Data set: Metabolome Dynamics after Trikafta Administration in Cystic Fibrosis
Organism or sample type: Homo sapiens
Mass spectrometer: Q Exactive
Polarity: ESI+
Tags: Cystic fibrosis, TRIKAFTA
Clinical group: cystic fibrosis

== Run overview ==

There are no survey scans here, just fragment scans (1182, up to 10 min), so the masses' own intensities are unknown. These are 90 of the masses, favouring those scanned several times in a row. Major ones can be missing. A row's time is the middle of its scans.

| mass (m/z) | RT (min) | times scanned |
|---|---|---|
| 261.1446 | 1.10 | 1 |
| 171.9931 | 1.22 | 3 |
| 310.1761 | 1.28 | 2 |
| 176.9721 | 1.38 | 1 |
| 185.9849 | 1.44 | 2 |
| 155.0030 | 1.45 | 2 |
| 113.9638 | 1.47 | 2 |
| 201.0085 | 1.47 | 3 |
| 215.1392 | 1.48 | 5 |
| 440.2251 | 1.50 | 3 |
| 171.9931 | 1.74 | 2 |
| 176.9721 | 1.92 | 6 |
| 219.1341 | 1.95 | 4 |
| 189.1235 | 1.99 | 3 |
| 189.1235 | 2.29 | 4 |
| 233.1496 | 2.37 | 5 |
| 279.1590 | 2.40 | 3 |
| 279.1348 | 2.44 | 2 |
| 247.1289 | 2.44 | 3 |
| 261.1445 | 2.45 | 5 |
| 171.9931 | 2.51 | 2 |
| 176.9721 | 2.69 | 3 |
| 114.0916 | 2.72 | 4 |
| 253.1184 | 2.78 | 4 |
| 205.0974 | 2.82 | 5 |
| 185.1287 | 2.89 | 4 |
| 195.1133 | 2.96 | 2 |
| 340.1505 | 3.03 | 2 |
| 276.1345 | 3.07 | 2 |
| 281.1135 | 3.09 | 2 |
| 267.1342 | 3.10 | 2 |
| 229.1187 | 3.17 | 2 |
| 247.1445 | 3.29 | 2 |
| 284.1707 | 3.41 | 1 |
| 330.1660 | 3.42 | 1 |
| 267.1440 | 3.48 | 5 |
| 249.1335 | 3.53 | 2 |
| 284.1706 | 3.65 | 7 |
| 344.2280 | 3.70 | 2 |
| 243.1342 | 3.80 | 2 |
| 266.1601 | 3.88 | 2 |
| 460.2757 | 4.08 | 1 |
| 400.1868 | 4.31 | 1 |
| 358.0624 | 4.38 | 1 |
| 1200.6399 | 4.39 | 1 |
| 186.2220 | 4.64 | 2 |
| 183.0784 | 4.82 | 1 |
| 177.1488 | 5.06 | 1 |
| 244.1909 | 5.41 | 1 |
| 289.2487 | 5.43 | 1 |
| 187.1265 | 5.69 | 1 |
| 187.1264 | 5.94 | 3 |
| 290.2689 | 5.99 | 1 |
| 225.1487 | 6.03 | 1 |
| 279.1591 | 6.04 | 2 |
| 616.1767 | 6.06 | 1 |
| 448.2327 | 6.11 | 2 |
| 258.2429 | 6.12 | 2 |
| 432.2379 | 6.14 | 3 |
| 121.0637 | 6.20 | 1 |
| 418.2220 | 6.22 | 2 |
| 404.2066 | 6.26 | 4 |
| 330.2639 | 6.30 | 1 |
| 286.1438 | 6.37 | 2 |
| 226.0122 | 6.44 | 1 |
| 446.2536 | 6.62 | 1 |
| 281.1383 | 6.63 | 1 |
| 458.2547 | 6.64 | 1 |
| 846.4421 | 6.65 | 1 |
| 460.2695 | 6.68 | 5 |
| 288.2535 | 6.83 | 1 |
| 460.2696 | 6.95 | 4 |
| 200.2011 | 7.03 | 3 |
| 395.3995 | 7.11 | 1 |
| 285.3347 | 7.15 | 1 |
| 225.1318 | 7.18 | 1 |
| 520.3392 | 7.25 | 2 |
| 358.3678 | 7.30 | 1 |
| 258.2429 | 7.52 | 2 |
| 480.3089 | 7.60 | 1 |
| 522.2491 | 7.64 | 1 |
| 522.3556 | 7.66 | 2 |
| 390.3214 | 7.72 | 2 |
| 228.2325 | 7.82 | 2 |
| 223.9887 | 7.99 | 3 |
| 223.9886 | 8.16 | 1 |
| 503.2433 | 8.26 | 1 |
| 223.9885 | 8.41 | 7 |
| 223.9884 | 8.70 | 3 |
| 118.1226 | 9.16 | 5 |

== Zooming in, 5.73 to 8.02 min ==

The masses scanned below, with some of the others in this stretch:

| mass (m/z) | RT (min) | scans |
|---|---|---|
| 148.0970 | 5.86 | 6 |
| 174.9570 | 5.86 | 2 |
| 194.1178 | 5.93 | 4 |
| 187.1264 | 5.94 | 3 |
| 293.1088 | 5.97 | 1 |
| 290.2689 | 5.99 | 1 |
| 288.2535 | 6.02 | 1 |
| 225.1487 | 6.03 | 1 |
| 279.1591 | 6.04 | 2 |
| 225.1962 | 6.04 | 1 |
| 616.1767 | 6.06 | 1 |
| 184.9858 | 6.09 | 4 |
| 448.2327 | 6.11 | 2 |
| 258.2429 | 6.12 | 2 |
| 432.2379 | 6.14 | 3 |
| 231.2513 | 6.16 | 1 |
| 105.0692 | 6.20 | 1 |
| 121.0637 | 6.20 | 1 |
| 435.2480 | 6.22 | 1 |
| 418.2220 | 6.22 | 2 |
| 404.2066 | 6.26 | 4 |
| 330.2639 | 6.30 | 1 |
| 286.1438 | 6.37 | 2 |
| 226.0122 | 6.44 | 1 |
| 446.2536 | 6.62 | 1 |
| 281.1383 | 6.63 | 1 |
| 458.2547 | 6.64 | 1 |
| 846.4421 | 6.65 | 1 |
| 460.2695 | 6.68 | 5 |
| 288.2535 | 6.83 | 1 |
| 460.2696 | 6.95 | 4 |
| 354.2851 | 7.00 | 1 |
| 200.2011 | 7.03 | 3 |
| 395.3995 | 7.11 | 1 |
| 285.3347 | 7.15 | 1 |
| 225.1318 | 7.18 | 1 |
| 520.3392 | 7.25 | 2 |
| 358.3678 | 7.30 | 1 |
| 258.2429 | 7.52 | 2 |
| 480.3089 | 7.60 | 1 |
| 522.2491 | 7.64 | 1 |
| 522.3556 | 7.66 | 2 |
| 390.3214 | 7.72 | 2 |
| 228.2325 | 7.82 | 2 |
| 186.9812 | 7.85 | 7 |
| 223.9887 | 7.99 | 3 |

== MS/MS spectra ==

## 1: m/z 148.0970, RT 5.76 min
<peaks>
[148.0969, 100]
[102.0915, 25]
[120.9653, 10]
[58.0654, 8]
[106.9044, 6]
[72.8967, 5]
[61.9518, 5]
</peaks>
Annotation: Ion formula C6H14NO3+; adduct and structure open. Confidence 0.98. Likely class: Carboxylic acids and derivatives. This scan alone may not settle the call.
Assigned peaks:
- 58.0654 C3H8N+ (C3H6O3 lost)
- 102.0915 C5H12NO+ (CH2O2 lost)
- 148.0969 C6H14NO3+ precursor

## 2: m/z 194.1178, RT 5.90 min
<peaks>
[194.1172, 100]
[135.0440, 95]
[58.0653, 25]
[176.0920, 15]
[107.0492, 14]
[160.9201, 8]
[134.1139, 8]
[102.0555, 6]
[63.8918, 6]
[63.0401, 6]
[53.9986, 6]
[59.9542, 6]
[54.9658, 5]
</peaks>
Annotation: Likely formula C11H15NO2 ([M+H]+, ion C11H16NO2+). This scan alone may not settle the call. Confidence 0.84.
Assigned peaks:
- 58.0653 C3H8N+
- 102.0555 C4H8NO2+ (C7H8 lost)
- 107.0492 C7H7O+ (C4H9NO lost)
- 135.0440 C8H7O2+ (C3H9N lost)
- 194.1172 C11H16NO2+ precursor
Structure candidates for C11H15NO2 [M+H]+, most likely first:
- 1,3-Benzodioxolylbutanamine, CCC(N)Cc1ccc2c(c1)OCO2: 11%
- not listed: 89%

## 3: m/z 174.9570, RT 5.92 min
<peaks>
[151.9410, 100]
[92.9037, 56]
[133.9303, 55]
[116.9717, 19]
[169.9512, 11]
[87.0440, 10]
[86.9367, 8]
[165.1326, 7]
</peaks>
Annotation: Reads as inorganic or metal-containing ion. Confidence 0.80.

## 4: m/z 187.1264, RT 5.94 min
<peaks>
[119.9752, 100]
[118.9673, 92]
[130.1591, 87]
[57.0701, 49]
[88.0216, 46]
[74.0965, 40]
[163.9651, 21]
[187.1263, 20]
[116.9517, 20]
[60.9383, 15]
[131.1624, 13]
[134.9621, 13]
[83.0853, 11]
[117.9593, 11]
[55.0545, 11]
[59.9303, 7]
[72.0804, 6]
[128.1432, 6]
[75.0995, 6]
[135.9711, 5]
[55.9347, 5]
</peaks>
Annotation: Best ion formula, uncertain: C9H19N2S+. This spectrum alone may not be enough to confirm it.

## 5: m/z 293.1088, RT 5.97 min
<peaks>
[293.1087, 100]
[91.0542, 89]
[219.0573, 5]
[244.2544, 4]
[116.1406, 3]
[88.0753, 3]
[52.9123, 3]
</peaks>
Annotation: [M+H]+ of C19H17OP, probably Benzyldiphenylphosphine oxide, O=P(Cc1ccccc1)(c1ccccc1)c1ccccc1.

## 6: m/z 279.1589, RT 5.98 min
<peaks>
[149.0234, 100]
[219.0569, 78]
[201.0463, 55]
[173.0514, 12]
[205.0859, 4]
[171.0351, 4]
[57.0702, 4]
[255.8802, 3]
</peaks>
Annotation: Tentatively Dibutyl phthalate, CCCCOC(=O)c1ccccc1C(=O)OCCCC or a related isomer (C16H22O4, [M+H]+).

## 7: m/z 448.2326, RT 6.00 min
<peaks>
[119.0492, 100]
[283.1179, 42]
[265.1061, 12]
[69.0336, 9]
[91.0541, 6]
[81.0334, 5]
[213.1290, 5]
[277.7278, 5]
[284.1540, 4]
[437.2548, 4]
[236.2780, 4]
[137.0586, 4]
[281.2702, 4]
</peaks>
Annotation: Best ion formula, uncertain: C24H34NO7+. Confidence 0.64.
Assigned peaks:
- 69.0336 C4H5O+
- 81.0334 C5H5O+
- 91.0541 C7H7+
- 119.0492 C8H7O+
- 265.1061 C14H17O5+
- 283.1179 C14H19O6+

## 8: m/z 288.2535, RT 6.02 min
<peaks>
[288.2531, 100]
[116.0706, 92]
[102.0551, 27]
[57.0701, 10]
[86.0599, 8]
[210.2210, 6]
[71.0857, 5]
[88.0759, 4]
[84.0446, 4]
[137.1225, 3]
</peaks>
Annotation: Likely 2-(dodecylamino)-3-hydroxybutanoic acid, CCCCCCCCCCCCNC(C(=O)O)C(C)O or a close isomer (C16H33NO3, [M+H]+). Confidence 0.77.
Assigned peaks:
- 57.0701 C4H9+
- 71.0857 C5H11+
- 84.0446 C4H6NO+
- 86.0599 C4H8NO+
- 88.0759 C4H10NO+
- 102.0551 C4H8NO2+
- 116.0706 C5H10NO2+
- 210.2210 C14H28N+ (C2H6O3 lost)
- 288.2531 C16H34NO3+ precursor
Structure candidates for C16H33NO3 [M+H]+, most likely first:
- 2-(dodecylamino)-3-hydroxybutanoic acid, CCCCCCCCCCCCNC(C(=O)O)C(C)O: 34%
- 3-[2-hydroxydodecyl(methyl)amino]propanoic acid, CCCCCCCCCCC(O)CN(C)CCC(=O)O: 6%
- not listed: 60%

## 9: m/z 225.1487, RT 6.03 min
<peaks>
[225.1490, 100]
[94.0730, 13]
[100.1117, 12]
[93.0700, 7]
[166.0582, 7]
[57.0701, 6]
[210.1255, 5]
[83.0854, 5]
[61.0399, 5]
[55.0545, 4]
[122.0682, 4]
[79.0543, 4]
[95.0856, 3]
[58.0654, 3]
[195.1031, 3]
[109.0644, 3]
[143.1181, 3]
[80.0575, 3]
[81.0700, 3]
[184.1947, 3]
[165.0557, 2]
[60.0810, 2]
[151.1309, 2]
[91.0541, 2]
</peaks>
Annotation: Likely formula C13H20O3 ([M+H]+, ion C13H21O3+).

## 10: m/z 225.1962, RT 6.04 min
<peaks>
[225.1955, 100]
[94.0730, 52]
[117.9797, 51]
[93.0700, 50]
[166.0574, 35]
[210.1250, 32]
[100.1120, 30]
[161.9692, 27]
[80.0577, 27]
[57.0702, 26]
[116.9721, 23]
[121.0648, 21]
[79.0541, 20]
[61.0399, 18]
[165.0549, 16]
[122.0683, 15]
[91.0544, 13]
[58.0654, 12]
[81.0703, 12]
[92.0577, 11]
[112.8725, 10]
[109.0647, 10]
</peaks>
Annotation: Ion formula C13H25N2O+; adduct and structure open. This scan alone may not settle the call.

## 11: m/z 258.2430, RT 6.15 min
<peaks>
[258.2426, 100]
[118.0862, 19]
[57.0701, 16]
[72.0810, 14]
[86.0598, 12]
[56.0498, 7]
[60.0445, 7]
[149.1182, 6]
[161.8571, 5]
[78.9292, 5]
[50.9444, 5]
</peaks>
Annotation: Likely formula C15H31NO2 ([M+H]+, ion C15H32NO2+). Confidence 0.75.
Assigned peaks:
- 56.0498 C3H6N+
- 57.0701 C4H9+
- 60.0445 C2H6NO+
- 72.0810 C4H10N+
- 86.0598 C4H8NO+
- 118.0862 C5H12NO2+
- 258.2426 C15H32NO2+ precursor
Structure candidates for C15H31NO2 [M+H]+, most likely first:
- decyl 2-(dimethylamino)propanoate, CCCCCCCCCCOC(=O)C(C)N(C)C: 9%
- 3-methyl-2-(3-methylnonan-3-ylamino)butanoic acid, CCCCCCC(C)(CC)NC(C(=O)O)C(C)C: 3%
- not listed: 88%

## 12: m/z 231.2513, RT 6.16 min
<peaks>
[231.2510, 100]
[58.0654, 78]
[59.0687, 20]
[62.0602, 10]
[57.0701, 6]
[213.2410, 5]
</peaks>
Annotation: Formula: undetermined. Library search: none.

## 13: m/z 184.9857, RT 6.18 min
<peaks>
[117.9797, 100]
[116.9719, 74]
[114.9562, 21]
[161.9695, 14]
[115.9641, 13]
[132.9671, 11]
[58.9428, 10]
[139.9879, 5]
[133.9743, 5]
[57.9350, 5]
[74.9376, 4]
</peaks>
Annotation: Reads as inorganic or metal-containing ion. Confidence 0.80.

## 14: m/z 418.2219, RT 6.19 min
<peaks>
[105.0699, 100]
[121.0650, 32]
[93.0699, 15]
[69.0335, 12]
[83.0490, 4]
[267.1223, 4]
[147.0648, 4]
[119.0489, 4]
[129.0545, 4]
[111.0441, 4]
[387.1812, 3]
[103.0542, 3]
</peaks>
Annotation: Best ion formula, uncertain: C23H32NO6+. This scan alone may not settle the call. Confidence 0.52.
Assigned peaks:
- 69.0335 C4H5O+
- 83.0490 C5H7O+
- 93.0699 C7H9+
- 105.0699 C8H9+
- 121.0650 C8H9O+
- 147.0648 C6H11O4+
- 267.1223 C14H19O5+

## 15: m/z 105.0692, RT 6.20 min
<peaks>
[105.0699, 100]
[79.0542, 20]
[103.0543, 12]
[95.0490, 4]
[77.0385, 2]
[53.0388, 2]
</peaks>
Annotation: By mass alone: 103.0543 C8H7+, 79.0542 C6H7+, 77.0385 C6H5+, 53.0388 C4H5+. Formula: undetermined. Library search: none.

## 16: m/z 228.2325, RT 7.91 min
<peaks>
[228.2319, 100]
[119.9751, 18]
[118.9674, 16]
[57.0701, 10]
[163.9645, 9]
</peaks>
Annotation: Reads as inorganic or metal-containing ion. Confidence 0.80.

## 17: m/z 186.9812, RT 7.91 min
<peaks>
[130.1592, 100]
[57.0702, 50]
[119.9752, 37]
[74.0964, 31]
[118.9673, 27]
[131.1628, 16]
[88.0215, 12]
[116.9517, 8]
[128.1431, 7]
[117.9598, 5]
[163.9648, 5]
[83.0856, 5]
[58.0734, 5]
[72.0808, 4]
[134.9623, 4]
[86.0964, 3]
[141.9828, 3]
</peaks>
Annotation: Formula: undetermined. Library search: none.

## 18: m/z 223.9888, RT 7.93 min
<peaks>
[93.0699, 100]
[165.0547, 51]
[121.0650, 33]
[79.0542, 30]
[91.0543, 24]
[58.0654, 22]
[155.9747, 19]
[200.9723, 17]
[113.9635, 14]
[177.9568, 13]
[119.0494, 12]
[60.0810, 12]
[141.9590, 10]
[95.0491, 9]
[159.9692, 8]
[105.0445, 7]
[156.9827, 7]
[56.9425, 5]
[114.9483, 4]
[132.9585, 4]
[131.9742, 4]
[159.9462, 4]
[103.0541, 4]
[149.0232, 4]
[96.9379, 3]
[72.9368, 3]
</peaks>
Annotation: Reads as inorganic or metal-containing ion. This scan alone may not settle the call. Confidence 0.78.

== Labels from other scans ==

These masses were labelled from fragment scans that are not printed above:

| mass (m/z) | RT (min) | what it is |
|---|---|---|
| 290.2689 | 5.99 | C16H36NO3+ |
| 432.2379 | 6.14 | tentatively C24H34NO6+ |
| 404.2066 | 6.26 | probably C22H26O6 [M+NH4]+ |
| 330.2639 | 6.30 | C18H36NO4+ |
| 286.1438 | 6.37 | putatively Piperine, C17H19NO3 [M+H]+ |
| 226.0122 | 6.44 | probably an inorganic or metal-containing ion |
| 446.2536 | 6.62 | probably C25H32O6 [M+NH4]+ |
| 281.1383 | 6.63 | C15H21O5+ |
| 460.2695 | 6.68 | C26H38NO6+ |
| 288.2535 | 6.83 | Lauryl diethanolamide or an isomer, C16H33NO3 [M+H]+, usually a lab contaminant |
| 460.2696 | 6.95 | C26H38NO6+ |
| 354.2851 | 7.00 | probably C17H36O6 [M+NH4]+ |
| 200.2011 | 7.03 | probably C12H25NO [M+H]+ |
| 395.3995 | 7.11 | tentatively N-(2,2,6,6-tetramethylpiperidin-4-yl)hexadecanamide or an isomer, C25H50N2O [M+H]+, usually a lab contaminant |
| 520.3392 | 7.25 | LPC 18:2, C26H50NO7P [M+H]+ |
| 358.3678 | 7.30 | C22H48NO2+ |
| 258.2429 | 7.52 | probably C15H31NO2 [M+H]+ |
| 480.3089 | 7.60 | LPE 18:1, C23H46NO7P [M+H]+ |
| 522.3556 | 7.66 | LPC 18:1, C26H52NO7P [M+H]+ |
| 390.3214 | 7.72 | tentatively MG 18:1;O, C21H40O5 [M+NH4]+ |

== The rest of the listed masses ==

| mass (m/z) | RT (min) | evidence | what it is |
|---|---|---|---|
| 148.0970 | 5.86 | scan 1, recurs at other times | probably C6H14NO3+ (perhaps background, or a peak's tail) |
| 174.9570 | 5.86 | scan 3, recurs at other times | probably an inorganic or metal-containing ion (perhaps background, or a peak's tail) |
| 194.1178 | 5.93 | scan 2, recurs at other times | probably C11H15NO2 [M+H]+ (perhaps background, or a peak's tail) |
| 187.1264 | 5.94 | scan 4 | tentatively C9H19N2S+ |
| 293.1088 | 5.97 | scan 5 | likely Benzyldiphenylphosphine oxide, C19H17OP [M+H]+, usually a lab contaminant |
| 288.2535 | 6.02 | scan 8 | likely 2-(dodecylamino)-3-hydroxybutanoic acid or an isomer, C16H33NO3 [M+H]+ |
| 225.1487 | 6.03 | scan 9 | probably C13H20O3 [M+H]+ |
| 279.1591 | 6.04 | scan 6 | tentatively Dibutyl phthalate or an isomer, C16H22O4 [M+H]+, usually a lab contaminant |
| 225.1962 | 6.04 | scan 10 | probably C13H25N2O+ |
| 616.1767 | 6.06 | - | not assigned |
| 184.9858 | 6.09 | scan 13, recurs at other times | probably an inorganic or metal-containing ion (perhaps background, or a peak's tail) |
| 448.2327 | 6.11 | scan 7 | tentatively C24H34NO7+ |
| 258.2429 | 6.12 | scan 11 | probably C15H31NO2 [M+H]+ |
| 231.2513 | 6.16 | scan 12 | not assigned |
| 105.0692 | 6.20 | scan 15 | not assigned |
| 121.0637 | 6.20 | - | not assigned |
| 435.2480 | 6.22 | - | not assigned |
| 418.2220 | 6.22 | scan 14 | tentatively C23H32NO6+ |
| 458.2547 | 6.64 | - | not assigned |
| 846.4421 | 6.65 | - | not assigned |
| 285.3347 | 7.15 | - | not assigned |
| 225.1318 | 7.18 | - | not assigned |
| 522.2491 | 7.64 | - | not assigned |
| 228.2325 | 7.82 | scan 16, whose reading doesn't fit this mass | not assigned |
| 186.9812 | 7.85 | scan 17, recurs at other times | not assigned (perhaps background, or a peak's tail) |
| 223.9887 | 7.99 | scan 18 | probably an inorganic or metal-containing ion |